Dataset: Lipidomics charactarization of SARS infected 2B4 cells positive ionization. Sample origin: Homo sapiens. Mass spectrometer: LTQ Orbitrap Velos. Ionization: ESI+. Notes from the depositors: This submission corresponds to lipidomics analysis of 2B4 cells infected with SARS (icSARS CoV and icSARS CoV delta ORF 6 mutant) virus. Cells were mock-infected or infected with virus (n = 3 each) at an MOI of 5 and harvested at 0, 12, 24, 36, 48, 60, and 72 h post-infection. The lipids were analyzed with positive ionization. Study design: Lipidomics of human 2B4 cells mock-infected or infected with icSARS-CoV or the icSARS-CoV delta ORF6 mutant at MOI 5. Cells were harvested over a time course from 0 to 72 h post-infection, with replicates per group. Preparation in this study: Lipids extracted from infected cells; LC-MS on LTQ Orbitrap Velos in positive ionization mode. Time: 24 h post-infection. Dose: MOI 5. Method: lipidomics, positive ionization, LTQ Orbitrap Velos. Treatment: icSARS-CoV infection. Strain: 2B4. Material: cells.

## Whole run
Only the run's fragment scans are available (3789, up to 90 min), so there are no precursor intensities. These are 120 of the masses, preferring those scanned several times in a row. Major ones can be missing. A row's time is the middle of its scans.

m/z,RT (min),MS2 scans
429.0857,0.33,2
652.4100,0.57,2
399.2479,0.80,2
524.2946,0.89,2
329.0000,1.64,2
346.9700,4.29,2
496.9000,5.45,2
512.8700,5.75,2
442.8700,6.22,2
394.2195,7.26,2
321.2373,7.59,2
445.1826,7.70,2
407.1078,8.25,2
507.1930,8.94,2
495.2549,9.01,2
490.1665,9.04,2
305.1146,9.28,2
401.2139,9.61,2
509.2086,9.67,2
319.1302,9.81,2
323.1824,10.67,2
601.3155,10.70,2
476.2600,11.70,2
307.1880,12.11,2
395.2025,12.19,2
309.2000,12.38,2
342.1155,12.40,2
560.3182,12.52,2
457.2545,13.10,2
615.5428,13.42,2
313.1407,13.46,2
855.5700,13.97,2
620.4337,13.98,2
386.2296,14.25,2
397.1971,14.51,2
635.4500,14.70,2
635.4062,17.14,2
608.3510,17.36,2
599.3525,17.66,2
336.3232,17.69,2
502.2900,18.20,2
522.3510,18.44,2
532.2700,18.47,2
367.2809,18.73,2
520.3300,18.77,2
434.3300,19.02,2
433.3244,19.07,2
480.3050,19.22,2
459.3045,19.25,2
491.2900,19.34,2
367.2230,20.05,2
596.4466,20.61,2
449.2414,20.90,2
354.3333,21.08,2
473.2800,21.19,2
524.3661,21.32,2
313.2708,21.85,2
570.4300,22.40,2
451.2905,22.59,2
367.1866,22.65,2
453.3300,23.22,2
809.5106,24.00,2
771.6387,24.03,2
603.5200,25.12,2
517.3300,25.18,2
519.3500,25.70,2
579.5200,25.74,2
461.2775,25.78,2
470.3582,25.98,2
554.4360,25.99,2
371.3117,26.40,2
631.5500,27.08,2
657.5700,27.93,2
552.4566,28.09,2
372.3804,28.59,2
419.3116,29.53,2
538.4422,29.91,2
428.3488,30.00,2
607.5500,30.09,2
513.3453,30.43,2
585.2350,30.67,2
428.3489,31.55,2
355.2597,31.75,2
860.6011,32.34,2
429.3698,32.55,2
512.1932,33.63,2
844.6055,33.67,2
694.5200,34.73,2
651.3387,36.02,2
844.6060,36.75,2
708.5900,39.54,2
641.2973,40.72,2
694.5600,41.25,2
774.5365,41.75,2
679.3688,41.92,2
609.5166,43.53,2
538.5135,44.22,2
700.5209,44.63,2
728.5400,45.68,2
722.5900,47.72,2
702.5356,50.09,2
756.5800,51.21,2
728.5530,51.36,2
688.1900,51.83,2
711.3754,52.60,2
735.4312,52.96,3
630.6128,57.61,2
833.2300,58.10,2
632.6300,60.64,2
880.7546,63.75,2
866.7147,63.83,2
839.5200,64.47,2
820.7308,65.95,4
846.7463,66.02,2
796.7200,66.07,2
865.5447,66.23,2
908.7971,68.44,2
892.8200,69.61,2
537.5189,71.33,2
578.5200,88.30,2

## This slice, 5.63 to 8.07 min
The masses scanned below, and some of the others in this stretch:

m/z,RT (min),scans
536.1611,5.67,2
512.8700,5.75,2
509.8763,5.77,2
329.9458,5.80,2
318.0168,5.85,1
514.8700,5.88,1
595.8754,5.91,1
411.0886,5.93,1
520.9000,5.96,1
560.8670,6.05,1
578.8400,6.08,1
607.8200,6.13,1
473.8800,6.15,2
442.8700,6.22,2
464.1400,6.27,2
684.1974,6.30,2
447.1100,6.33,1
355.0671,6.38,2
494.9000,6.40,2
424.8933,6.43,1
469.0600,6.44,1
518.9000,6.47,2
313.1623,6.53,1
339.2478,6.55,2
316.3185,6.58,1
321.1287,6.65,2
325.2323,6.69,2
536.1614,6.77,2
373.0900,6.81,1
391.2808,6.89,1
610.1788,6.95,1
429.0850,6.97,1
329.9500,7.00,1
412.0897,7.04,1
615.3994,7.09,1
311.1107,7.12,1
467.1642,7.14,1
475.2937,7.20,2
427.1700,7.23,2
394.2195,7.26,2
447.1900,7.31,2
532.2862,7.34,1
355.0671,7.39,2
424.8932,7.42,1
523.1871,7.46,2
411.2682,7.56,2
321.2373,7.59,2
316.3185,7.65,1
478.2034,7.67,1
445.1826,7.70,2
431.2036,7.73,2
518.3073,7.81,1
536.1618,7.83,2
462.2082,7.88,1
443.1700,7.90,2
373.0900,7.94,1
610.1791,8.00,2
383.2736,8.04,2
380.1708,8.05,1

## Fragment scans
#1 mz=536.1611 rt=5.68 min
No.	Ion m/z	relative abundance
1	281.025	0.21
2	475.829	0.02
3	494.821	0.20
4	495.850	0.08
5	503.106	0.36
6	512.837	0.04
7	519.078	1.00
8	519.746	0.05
Reads as siloxane background ion. This scan alone may not settle the call. (p = 0.93)

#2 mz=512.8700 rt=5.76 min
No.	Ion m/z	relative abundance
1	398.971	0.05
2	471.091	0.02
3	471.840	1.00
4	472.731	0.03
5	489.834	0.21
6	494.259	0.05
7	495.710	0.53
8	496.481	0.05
Reads as inorganic or metal-containing ion. (p = 0.80)

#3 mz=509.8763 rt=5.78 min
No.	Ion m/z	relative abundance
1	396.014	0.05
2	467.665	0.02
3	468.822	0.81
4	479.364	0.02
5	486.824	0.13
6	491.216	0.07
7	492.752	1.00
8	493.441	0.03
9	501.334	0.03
Reads as inorganic or metal-containing ion. This scan alone may not settle the call. (p = 0.78)

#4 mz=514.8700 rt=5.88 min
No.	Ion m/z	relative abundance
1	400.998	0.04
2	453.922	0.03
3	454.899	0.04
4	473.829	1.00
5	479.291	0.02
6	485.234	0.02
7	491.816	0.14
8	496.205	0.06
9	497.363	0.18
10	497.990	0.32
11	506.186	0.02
Reads as inorganic or metal-containing ion. This scan alone may not settle the call. (p = 0.72)

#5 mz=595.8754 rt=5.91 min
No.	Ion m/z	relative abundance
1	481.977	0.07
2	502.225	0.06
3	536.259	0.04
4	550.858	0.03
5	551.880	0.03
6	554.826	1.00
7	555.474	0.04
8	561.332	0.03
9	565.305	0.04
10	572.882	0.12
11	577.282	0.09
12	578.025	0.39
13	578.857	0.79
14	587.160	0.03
Reads as inorganic or metal-containing ion. This scan alone may not settle the call. (p = 0.76)

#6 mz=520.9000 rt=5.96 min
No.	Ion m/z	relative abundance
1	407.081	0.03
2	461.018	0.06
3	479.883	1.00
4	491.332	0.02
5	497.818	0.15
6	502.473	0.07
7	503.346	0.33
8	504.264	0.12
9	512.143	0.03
Reads as inorganic or metal-containing ion. This scan alone may not settle the call. (p = 0.72)

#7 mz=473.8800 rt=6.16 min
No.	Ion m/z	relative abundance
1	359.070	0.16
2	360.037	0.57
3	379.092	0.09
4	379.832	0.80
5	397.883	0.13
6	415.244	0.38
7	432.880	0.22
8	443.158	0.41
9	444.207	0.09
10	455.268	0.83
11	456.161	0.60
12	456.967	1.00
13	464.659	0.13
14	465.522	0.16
Reads as inorganic or metal-containing ion. This scan alone may not settle the call. (p = 0.77)

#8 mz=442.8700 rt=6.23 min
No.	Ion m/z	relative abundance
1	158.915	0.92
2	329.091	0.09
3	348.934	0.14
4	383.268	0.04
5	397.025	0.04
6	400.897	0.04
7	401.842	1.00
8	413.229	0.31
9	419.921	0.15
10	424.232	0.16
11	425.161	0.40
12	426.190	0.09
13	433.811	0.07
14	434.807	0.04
Reads as inorganic or metal-containing ion. This scan alone may not settle the call. (p = 0.78)

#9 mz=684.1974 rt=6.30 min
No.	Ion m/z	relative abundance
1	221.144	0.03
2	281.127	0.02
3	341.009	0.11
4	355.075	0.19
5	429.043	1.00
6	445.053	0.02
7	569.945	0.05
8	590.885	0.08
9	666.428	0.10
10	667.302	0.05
Reads as siloxane background ion. This scan alone may not settle the call. (p = 0.93)

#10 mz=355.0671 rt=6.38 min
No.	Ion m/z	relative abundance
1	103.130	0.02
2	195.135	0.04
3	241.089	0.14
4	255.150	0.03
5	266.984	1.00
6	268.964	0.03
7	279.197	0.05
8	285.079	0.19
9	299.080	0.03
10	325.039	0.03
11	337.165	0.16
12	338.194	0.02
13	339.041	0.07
Reads as siloxane background ion. This scan alone may not settle the call. (p = 0.93)

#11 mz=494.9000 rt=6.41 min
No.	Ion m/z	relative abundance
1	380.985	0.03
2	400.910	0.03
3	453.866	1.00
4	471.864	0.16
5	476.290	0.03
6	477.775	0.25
Reads as inorganic or metal-containing ion. This scan alone may not settle the call. (p = 0.77)

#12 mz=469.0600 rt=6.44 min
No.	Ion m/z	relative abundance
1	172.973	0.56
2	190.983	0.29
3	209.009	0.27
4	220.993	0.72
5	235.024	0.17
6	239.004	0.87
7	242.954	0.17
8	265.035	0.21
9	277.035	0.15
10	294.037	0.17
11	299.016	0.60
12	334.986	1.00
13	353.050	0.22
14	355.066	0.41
Reads as metal adduct ion. (p = 0.51)

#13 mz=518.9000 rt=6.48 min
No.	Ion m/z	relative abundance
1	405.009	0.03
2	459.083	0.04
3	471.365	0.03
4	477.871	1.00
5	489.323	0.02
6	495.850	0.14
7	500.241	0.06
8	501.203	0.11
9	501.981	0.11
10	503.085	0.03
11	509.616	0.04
Reads as inorganic or metal-containing ion. This scan alone may not settle the call. (p = 0.78)

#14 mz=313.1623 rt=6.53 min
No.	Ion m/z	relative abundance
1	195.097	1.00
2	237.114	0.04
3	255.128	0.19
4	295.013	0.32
Tentative composition C16H25O6+. This scan alone may not settle the call. Much of the strong signal is not assigned to this ion.

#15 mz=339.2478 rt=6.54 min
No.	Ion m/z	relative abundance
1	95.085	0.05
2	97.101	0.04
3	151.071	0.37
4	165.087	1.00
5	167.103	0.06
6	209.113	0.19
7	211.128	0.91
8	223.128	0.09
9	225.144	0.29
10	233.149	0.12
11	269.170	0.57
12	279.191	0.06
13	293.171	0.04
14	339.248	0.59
Formula candidates: C18H36NaO4+, score 0.17.

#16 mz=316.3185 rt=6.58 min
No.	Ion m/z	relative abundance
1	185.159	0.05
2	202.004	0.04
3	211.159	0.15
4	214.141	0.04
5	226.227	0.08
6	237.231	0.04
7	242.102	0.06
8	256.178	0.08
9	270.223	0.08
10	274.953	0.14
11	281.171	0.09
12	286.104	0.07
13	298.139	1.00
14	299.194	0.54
Tentative composition C19H42NO2+. Much of the strong signal is not assigned to this ion.

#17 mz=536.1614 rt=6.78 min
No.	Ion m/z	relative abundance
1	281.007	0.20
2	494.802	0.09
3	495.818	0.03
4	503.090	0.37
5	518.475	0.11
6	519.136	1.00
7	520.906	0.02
Reads as siloxane background ion. This scan alone may not settle the call. (p = 0.93)

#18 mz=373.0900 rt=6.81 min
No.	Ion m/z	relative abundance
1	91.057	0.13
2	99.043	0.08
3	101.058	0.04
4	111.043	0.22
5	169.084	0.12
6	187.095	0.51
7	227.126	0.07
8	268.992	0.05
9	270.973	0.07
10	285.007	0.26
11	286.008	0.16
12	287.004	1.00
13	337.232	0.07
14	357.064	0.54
Fragments with one fitting formula: 111.043 C6H7O2+, 99.043 C5H7O2+.

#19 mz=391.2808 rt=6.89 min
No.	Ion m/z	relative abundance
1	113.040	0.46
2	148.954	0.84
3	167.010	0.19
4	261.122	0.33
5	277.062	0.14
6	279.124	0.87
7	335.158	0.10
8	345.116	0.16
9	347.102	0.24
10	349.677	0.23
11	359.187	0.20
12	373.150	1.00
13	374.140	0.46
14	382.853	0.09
Tentative composition C24H39O4+. This scan alone may not settle the call. Much of the strong signal is not assigned to this ion.

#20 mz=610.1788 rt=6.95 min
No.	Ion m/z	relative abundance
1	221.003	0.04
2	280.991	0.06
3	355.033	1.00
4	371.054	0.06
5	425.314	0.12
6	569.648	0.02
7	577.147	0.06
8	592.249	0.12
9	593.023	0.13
Reads as siloxane background ion. This scan alone may not settle the call. (p = 0.93)

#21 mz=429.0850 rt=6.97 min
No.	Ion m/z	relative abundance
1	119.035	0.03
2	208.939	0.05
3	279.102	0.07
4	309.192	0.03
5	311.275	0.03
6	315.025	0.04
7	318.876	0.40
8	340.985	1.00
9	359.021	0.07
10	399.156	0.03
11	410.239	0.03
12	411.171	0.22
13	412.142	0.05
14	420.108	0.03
Reads as siloxane background ion. This scan alone may not settle the call. (p = 0.93)

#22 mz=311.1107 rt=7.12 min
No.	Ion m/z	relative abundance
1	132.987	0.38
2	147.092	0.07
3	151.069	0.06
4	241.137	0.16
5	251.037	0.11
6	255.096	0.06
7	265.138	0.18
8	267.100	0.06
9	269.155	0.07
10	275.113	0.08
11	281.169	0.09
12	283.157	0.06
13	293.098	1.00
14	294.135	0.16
Tentative composition C16H15N4O3+. This scan alone may not settle the call.

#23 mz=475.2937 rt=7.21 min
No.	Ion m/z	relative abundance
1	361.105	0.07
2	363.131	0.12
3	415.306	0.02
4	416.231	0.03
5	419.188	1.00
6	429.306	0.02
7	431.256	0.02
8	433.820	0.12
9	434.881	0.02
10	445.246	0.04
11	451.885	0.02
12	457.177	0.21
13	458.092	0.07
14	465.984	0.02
Tentative composition C28H44O4P+. This scan alone may not settle the call. Much of the strong signal is not assigned to this ion.

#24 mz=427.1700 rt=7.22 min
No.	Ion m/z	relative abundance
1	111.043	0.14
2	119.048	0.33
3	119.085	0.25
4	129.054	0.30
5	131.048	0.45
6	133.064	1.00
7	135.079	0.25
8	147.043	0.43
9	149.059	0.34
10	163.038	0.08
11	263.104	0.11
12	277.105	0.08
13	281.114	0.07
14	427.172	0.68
Tentative composition C22H28NaO7+. This scan alone may not settle the call. (p = 0.57).
Peak formulas, by exact mass:
427.172 = C22H28NaO7+ (precursor)
281.114 = C18H17O3+
277.105 = C15H17O5+ (C7H11NaO2 lost)
163.038 = C9H7O3+
149.059 = C9H9O2+
147.043 = C9H7O2+
135.079 = C9H11O+
133.064 = C9H9O+
131.048 = C9H7O+
129.054 = C6H9O3+
119.085 = C9H11+
119.048 = C8H7O+
111.043 = C6H7O2+

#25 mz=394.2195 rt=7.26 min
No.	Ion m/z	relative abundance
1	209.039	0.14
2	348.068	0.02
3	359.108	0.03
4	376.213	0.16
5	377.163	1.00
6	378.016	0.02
Ion formula C21H32NO6+; adduct and structure open. This scan alone may not settle the call. Much of the strong signal is not assigned to this ion.

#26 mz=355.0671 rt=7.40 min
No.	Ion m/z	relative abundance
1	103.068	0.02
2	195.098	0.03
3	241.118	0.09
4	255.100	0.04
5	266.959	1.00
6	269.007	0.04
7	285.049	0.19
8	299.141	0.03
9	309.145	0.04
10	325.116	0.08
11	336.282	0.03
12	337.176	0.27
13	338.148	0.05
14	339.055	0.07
Reads as siloxane background ion. This scan alone may not settle the call. (p = 0.93)

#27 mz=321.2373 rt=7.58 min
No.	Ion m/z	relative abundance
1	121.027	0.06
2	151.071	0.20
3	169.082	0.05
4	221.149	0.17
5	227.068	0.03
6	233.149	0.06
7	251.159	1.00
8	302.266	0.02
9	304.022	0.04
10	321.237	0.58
Formula candidates: C18H34NaO3+, score 0.13.

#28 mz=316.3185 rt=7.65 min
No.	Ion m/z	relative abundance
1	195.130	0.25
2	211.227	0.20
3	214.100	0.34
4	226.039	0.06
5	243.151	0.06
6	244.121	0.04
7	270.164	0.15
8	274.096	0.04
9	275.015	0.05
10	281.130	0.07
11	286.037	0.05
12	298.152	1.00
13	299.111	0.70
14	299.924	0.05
Tentative composition C19H42NO2+. Much of the strong signal is not assigned to this ion.

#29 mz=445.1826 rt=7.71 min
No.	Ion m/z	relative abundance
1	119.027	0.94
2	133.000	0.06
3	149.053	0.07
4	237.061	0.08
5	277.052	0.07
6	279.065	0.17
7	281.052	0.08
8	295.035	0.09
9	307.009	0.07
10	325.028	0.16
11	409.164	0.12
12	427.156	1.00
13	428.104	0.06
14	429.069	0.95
Ion formula C24H29O8+; adduct and structure open. This scan alone may not settle the call. Much of the strong signal is not assigned to this ion.

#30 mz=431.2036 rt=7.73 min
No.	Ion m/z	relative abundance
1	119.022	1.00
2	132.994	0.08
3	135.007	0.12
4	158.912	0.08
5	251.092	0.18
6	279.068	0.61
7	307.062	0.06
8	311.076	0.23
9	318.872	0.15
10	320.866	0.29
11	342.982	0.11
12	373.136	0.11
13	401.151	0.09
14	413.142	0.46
Ion formula C24H31O7+; adduct and structure open. This scan alone may not settle the call. Much of the strong signal is not assigned to this ion.

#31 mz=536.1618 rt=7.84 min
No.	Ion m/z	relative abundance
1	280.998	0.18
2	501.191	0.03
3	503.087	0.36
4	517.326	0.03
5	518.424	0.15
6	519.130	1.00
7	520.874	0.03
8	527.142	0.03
Reads as siloxane background ion. This scan alone may not settle the call. (p = 0.93)

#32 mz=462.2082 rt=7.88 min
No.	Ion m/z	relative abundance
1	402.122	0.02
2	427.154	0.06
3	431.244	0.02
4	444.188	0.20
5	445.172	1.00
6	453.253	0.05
Tentative composition C24H32NO8+. This ion alone may not settle the call.

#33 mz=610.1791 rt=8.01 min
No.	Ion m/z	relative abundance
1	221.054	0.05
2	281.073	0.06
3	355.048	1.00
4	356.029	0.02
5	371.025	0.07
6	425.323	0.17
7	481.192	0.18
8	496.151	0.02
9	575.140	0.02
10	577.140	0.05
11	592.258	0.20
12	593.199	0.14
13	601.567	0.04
Reads as siloxane background ion. This scan alone may not settle the call. (p = 0.93)

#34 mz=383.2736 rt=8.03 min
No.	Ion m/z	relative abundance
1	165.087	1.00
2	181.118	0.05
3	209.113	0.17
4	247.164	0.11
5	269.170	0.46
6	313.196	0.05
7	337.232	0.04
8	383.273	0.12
Formula candidates: C20H40NaO5+, score 0.20.

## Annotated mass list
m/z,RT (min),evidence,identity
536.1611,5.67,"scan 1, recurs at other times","probably a siloxane background ion (perhaps background, or a peak's tail)"
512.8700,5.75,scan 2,probably an inorganic or metal-containing ion
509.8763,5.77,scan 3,probably an inorganic or metal-containing ion
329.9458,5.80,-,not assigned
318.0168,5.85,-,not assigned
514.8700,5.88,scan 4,probably an inorganic or metal-containing ion
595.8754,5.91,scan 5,probably an inorganic or metal-containing ion
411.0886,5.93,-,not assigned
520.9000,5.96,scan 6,probably an inorganic or metal-containing ion
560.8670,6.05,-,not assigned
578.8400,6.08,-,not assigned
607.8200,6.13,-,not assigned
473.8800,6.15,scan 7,probably an inorganic or metal-containing ion
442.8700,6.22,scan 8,probably an inorganic or metal-containing ion
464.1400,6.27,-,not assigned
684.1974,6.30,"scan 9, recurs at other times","probably a siloxane background ion (perhaps background, or a peak's tail)"
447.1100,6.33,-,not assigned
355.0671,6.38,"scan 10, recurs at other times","probably a siloxane background ion (perhaps background, or a peak's tail)"
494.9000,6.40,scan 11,probably an inorganic or metal-containing ion
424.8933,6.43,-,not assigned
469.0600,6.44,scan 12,probably a metal adduct ion
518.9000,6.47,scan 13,probably an inorganic or metal-containing ion
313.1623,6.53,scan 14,tentatively C16H25O6+ (the spectrum may be mixed)
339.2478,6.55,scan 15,not assigned
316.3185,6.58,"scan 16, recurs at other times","tentatively C19H42NO2+ (the spectrum may be mixed) (perhaps background, or a peak's tail)"
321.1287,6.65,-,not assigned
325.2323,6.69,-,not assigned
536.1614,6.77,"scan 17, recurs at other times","probably a siloxane background ion (perhaps background, or a peak's tail)"
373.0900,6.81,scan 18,not assigned
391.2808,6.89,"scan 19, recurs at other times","tentatively C24H39O4+ (the spectrum may be mixed) (perhaps background, or a peak's tail)"
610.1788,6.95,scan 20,probably a siloxane background ion
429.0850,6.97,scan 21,probably a siloxane background ion
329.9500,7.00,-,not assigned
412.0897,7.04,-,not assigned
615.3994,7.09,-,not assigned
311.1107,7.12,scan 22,tentatively C16H15N4O3+
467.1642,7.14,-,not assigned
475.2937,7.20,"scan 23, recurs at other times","tentatively C28H44O4P+ (the spectrum may be mixed) (perhaps background, or a peak's tail)"
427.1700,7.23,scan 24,tentatively C22H28NaO7+
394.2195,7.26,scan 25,probably C21H32NO6+ (the spectrum may be mixed)
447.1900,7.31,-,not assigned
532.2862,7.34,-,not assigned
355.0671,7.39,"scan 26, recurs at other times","probably a siloxane background ion (perhaps background, or a peak's tail)"
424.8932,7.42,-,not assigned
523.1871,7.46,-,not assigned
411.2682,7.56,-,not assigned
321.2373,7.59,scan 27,not assigned
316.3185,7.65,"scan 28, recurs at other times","tentatively C19H42NO2+ (the spectrum may be mixed) (perhaps background, or a peak's tail)"
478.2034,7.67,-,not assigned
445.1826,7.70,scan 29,probably C24H29O8+ (the spectrum may be mixed)
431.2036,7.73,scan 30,probably C24H31O7+ (the spectrum may be mixed)
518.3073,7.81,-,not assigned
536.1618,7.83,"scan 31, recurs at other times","probably a siloxane background ion (perhaps background, or a peak's tail)"
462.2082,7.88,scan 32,tentatively C24H32NO8+
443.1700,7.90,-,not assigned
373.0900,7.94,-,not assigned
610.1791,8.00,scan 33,probably a siloxane background ion
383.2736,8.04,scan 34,not assigned
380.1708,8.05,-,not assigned